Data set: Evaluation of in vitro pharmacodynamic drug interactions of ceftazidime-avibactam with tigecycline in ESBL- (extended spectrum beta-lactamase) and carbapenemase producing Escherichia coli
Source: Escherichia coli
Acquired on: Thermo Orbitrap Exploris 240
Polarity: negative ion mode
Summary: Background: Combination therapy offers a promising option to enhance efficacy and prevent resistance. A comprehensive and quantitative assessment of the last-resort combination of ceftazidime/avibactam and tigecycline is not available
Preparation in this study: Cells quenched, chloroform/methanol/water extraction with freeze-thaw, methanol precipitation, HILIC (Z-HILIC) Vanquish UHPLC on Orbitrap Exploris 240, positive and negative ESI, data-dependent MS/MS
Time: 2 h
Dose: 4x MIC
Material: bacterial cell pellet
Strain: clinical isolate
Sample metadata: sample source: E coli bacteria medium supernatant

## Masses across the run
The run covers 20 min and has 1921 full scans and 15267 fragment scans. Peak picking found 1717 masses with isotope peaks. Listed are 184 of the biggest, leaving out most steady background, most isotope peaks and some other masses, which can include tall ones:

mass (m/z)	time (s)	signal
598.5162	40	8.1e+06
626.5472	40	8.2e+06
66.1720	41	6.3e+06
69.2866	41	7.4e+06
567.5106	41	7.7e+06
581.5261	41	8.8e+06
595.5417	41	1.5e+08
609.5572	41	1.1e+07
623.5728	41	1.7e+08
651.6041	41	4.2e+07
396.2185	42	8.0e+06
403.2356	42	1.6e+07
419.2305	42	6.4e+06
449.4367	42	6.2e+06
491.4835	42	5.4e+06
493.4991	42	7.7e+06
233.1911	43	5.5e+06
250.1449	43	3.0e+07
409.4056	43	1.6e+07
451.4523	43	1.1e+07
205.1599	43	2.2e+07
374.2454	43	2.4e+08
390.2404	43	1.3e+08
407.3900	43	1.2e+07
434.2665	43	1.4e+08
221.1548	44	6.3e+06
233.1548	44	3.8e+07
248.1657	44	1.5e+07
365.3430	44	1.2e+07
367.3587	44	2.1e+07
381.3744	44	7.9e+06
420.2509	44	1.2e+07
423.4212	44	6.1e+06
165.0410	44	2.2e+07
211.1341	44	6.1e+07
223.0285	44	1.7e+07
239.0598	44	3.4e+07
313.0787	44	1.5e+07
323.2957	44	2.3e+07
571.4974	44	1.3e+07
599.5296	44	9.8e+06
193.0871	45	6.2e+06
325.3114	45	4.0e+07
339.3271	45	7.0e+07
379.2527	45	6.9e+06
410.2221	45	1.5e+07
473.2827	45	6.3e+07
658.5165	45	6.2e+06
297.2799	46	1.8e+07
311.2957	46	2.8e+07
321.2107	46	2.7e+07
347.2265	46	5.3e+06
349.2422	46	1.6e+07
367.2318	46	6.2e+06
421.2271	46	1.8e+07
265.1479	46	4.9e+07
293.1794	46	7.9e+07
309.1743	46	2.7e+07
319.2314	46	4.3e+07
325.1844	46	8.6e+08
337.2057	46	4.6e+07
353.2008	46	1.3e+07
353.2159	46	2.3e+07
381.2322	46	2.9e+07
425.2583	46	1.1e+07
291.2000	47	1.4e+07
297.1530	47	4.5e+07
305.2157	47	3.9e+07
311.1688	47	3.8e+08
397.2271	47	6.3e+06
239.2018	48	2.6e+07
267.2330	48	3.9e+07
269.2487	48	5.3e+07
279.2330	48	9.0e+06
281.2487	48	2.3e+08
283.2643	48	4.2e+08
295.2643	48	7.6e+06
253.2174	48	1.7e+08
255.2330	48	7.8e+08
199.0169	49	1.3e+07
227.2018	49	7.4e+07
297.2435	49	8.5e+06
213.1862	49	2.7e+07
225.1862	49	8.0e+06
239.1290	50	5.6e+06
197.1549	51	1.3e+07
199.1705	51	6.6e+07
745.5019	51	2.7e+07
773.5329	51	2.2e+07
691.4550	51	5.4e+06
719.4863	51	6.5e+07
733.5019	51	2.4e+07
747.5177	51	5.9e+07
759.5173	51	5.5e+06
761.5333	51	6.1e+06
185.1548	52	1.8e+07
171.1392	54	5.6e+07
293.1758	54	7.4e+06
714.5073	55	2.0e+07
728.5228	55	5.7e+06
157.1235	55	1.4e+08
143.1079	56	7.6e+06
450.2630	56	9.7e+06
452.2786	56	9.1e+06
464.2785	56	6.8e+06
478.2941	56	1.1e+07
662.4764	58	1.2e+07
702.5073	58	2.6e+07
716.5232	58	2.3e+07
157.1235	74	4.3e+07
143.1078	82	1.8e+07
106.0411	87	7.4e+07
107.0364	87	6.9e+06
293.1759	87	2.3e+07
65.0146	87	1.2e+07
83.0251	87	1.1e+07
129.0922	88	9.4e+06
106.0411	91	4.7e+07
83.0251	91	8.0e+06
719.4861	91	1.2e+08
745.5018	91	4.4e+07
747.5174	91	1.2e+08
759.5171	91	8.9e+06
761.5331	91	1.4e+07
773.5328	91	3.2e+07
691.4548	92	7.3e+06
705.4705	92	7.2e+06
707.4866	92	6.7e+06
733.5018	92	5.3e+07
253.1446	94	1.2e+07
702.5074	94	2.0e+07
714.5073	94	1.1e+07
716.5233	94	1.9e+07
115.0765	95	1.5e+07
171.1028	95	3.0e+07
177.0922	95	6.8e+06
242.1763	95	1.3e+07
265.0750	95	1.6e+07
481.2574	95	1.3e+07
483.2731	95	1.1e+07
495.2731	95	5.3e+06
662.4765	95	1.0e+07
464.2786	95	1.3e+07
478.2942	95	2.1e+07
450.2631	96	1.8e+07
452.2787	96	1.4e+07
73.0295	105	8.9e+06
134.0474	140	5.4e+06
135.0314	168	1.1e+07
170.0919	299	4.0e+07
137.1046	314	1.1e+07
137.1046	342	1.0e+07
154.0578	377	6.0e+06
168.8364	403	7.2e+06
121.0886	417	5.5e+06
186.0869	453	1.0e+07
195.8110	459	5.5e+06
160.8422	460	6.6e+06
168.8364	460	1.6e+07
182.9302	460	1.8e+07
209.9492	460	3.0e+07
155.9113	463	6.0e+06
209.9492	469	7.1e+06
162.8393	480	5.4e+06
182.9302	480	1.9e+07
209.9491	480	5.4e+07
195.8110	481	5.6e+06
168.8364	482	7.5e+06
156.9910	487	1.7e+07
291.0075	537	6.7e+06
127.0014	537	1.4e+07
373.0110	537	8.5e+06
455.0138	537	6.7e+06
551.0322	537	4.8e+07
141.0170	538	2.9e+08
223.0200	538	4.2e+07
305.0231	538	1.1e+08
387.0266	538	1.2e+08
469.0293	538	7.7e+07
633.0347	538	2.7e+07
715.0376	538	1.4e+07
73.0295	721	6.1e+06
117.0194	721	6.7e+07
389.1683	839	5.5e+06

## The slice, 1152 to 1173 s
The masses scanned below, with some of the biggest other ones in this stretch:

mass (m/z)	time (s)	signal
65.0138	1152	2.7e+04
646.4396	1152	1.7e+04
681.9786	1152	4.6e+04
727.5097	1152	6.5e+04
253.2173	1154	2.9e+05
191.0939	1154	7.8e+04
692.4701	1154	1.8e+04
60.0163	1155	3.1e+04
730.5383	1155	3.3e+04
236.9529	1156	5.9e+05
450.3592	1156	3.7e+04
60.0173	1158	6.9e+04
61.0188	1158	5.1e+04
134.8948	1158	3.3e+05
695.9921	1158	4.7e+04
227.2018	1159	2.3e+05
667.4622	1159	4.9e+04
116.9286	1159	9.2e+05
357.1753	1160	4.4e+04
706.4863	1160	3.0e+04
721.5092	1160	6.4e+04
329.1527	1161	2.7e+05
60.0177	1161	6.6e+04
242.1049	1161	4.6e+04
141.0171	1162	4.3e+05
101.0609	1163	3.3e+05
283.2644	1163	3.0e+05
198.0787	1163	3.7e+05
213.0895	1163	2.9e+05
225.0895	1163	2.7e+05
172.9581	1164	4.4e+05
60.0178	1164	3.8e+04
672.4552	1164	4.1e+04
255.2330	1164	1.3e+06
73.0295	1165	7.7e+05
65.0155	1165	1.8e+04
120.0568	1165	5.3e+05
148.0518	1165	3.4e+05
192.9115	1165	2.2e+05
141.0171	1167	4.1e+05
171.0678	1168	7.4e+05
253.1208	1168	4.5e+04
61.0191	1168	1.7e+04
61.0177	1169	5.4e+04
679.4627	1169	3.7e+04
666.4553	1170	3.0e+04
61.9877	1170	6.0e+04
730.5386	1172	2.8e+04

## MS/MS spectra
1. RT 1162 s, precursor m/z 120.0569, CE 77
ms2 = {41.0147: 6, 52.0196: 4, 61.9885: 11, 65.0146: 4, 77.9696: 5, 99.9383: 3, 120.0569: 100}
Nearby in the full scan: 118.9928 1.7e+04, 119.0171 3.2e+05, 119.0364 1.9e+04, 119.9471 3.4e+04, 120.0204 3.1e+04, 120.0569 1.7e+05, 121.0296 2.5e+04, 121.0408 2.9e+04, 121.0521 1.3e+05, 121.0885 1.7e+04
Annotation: Tentative composition C6H6N3-. This scan alone may not settle the call.

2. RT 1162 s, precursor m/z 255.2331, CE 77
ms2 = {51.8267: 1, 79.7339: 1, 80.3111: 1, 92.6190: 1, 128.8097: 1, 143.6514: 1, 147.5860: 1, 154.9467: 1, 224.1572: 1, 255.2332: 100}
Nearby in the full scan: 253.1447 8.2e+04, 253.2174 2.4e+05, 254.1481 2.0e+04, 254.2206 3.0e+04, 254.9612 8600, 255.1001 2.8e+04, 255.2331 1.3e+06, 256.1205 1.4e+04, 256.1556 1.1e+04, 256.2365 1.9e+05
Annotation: The ion is C16H31O2-. This scan alone may not settle the call.

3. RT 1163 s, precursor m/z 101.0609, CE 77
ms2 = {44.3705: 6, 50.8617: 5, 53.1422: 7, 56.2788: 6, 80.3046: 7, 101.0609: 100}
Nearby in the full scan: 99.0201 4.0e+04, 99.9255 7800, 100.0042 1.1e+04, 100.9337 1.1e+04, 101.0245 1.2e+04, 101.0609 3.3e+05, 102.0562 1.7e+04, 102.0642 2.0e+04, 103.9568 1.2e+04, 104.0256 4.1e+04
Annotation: The ion is C5H9O2-. This scan alone may not settle the call.

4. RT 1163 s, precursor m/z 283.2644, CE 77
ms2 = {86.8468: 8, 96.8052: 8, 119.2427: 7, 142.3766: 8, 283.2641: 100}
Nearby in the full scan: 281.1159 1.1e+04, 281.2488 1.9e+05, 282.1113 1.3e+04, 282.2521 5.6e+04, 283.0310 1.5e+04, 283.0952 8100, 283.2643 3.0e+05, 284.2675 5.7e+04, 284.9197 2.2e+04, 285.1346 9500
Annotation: The ion is C18H35O2-. This scan alone may not settle the call.

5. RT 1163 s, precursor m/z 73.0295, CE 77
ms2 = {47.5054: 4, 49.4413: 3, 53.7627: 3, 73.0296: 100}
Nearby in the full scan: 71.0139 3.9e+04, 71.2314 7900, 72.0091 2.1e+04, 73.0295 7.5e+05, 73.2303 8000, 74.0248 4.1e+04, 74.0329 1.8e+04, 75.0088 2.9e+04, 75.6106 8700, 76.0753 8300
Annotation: The ion is C3H5O2-. This scan alone may not settle the call.

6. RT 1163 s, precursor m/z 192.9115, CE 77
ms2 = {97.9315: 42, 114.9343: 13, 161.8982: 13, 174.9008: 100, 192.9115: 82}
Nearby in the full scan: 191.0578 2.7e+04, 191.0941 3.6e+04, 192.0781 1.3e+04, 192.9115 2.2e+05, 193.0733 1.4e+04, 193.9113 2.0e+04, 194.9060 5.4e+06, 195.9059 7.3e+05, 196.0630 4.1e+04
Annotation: Likely inorganic or metal-containing ion. This scan alone may not settle the call.

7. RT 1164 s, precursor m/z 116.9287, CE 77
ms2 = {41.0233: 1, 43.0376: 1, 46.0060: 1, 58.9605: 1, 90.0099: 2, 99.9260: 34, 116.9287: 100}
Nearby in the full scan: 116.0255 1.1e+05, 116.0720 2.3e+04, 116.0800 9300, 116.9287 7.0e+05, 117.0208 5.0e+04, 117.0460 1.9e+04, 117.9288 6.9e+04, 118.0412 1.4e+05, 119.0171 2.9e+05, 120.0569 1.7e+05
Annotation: Likely inorganic or metal-containing ion.

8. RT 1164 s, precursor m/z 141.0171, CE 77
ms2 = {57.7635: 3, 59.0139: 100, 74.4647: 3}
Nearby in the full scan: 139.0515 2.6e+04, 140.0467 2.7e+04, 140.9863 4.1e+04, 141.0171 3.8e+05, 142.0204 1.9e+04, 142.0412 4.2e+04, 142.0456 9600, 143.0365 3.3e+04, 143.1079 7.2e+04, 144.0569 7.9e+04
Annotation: Tentative composition C4H6NaO4-. This ion alone may not settle the call.
Assigned peaks: 59.0139 C2H3O2- (C2H3NaO2 lost)

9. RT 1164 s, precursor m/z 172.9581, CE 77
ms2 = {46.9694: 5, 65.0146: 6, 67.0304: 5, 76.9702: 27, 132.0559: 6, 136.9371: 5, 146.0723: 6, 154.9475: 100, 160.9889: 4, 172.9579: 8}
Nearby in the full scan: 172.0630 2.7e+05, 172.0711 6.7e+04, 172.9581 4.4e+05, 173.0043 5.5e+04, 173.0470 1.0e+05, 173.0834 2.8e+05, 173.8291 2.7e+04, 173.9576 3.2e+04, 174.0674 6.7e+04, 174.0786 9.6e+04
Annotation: Tentative composition C2H5O5S2-. This scan alone may not settle the call. The spectrum may be mixed.
Assigned peaks: 172.9579 precursor; 154.9475 C2H3O4S2- (H2O lost); 136.9371 C2HO3S2- (2 H2O lost); 76.9702 CHO2S- (CH4O3S lost)

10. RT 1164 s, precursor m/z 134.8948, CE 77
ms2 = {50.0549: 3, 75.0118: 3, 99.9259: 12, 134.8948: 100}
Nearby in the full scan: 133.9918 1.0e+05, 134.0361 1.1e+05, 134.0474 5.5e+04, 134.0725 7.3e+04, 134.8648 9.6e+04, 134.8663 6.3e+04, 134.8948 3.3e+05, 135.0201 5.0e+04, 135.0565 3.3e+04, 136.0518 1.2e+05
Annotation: Likely inorganic or metal-containing ion. This scan alone may not settle the call.

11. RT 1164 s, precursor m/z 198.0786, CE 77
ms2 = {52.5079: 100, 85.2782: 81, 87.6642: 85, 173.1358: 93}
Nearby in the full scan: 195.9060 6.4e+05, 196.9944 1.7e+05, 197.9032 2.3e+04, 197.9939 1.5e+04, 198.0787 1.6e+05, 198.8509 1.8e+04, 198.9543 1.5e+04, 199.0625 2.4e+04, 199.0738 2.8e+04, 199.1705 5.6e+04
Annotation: Tentative composition C10H8N5-. This scan alone may not settle the call. Some main peaks are unassigned, so the spectrum may be mixed.

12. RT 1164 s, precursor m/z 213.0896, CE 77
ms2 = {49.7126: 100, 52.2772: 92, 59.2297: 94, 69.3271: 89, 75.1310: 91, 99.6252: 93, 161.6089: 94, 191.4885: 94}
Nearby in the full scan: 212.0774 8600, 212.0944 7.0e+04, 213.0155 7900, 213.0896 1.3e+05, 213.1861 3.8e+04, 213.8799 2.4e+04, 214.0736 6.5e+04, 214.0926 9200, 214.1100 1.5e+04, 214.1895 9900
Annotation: Tentative composition C10H9N6-. This scan alone may not settle the call. Some main peaks are unassigned, so the spectrum may be mixed.

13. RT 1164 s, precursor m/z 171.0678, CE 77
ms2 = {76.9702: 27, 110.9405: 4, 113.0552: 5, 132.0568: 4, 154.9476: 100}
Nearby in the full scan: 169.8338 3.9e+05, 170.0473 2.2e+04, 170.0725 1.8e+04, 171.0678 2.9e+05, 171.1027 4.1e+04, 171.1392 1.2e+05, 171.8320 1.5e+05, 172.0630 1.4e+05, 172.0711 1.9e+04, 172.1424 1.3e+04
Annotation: The ion is C9H7N4-. This scan alone may not settle the call. Some main peaks are unassigned, so the spectrum may be mixed.

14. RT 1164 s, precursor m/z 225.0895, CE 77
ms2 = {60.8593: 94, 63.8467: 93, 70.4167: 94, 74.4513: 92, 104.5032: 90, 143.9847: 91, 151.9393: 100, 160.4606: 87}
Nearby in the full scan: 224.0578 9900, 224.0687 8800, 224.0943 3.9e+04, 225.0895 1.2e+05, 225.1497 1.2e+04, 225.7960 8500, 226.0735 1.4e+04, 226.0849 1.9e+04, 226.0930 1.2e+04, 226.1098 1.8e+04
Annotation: Tentative composition C11H9N6-. This scan alone may not settle the call. Some main peaks are unassigned, so the spectrum may be mixed.

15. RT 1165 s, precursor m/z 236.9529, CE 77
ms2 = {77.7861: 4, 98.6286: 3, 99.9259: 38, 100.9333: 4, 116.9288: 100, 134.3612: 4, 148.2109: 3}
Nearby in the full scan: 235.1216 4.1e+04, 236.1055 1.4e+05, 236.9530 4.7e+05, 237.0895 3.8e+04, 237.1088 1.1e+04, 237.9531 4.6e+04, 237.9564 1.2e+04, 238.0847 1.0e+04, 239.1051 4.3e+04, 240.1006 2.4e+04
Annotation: Likely inorganic or metal-containing ion. This scan alone may not settle the call.

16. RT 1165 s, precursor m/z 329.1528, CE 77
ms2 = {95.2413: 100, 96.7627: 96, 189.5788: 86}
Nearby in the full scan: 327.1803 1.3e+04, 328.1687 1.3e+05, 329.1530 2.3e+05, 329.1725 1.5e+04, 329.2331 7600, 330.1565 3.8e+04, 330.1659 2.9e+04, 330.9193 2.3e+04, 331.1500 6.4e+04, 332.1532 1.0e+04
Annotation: Tentative composition C17H26ClO4-. This scan alone may not settle the call. Some main peaks are unassigned, so the spectrum may be mixed.

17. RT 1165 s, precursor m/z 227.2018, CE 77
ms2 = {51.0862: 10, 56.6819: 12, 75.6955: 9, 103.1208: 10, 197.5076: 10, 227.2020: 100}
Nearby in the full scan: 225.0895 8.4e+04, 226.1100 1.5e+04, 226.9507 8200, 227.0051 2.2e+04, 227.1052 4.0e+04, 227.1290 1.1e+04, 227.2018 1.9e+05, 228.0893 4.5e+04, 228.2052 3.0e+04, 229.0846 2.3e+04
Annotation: The ion is C14H27O2-. This scan alone may not settle the call.

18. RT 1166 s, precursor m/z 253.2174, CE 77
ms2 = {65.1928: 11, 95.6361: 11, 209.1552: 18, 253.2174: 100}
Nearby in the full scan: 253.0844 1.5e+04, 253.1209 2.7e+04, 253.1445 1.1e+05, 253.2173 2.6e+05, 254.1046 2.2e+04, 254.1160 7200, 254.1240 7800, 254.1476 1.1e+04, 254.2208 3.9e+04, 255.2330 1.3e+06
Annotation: The ion is C16H29O2-. This scan alone may not settle the call.

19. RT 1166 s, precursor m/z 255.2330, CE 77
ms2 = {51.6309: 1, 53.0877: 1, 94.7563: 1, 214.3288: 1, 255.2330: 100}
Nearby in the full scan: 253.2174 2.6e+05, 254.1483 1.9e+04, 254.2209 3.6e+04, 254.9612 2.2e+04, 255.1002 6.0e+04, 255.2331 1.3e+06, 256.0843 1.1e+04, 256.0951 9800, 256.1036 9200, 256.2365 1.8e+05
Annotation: The ion is C16H31O2-. This scan alone may not settle the call.

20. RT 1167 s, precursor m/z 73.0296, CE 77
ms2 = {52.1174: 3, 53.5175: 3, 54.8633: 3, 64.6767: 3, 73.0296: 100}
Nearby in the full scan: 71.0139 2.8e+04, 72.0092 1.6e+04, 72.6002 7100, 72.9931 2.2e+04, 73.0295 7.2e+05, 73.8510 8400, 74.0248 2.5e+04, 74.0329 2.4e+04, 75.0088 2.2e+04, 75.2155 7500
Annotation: The ion is C3H5O2-. This scan alone may not settle the call.

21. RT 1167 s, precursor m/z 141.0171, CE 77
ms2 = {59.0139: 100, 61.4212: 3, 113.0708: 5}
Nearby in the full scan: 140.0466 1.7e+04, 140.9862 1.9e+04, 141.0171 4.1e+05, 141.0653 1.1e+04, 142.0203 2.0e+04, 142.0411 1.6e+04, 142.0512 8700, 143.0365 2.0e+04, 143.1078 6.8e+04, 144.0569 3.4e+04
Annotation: Tentative composition C4H6NaO4-. This ion alone may not settle the call.
Assigned peaks: 59.0139 C2H3O2- (C2H3NaO2 lost)

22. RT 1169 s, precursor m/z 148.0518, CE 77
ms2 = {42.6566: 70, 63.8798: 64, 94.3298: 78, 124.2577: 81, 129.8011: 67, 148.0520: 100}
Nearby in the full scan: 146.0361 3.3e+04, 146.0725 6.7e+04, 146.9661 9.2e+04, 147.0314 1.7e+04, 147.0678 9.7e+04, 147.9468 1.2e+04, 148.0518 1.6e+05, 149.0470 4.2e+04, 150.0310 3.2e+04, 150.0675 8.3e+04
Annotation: Tentative composition C7H6N3O-. This scan alone may not settle the call. Some main peaks are unassigned, so the spectrum may be mixed.

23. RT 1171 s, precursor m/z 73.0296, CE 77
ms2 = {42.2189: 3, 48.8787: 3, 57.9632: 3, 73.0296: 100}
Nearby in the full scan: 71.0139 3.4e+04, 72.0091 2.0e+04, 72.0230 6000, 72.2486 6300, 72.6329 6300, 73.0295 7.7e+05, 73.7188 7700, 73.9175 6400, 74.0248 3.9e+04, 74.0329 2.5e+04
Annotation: Tentative composition C3H5O2-. This scan alone may not settle the call.

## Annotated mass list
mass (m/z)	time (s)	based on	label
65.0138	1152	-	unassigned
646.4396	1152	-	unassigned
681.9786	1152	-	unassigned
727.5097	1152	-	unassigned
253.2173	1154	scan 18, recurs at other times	probably C16H29O2- (perhaps background, or a peak's tail)
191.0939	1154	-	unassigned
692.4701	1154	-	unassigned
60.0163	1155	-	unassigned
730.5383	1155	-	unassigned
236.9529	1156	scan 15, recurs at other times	probably an inorganic or metal-containing ion (perhaps background, or a peak's tail)
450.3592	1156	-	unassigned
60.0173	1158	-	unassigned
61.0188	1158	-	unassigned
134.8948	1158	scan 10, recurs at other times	probably an inorganic or metal-containing ion (perhaps background, or a peak's tail)
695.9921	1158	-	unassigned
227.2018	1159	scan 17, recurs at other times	probably C14H27O2- (perhaps background, or a peak's tail)
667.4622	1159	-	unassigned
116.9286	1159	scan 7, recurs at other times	probably an inorganic or metal-containing ion (perhaps background, or a peak's tail)
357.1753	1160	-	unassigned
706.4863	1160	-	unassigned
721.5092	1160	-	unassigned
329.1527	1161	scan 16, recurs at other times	tentatively C17H26ClO4- (the spectrum may be mixed) (perhaps background, or a peak's tail)
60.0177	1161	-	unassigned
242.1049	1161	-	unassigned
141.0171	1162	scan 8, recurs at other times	tentatively C4H6NaO4- (perhaps background, or a peak's tail)
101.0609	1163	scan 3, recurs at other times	probably C5H9O2- (perhaps background, or a peak's tail)
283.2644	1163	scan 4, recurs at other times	probably C18H35O2- (perhaps background, or a peak's tail)
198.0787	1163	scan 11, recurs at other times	tentatively C10H8N5- (the spectrum may be mixed) (perhaps background, or a peak's tail)
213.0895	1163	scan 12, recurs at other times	tentatively C10H9N6- (the spectrum may be mixed) (perhaps background, or a peak's tail)
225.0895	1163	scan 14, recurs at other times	tentatively C11H9N6- (the spectrum may be mixed) (perhaps background, or a peak's tail)
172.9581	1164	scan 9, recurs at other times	tentatively C2H5O5S2- (the spectrum may be mixed) (perhaps background, or a peak's tail)
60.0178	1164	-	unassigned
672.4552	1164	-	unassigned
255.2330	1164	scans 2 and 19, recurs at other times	probably C16H31O2- (perhaps background, or a peak's tail)
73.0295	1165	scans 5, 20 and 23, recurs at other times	probably C3H5O2- (perhaps background, or a peak's tail)
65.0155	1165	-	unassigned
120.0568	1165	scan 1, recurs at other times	tentatively C6H6N3- (perhaps background, or a peak's tail)
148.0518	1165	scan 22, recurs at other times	tentatively C7H6N3O- (the spectrum may be mixed) (perhaps background, or a peak's tail)
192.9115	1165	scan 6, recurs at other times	probably an inorganic or metal-containing ion (perhaps background, or a peak's tail)
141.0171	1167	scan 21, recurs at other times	tentatively C4H6NaO4- (perhaps background, or a peak's tail)
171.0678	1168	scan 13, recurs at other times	probably C9H7N4- (the spectrum may be mixed) (perhaps background, or a peak's tail)
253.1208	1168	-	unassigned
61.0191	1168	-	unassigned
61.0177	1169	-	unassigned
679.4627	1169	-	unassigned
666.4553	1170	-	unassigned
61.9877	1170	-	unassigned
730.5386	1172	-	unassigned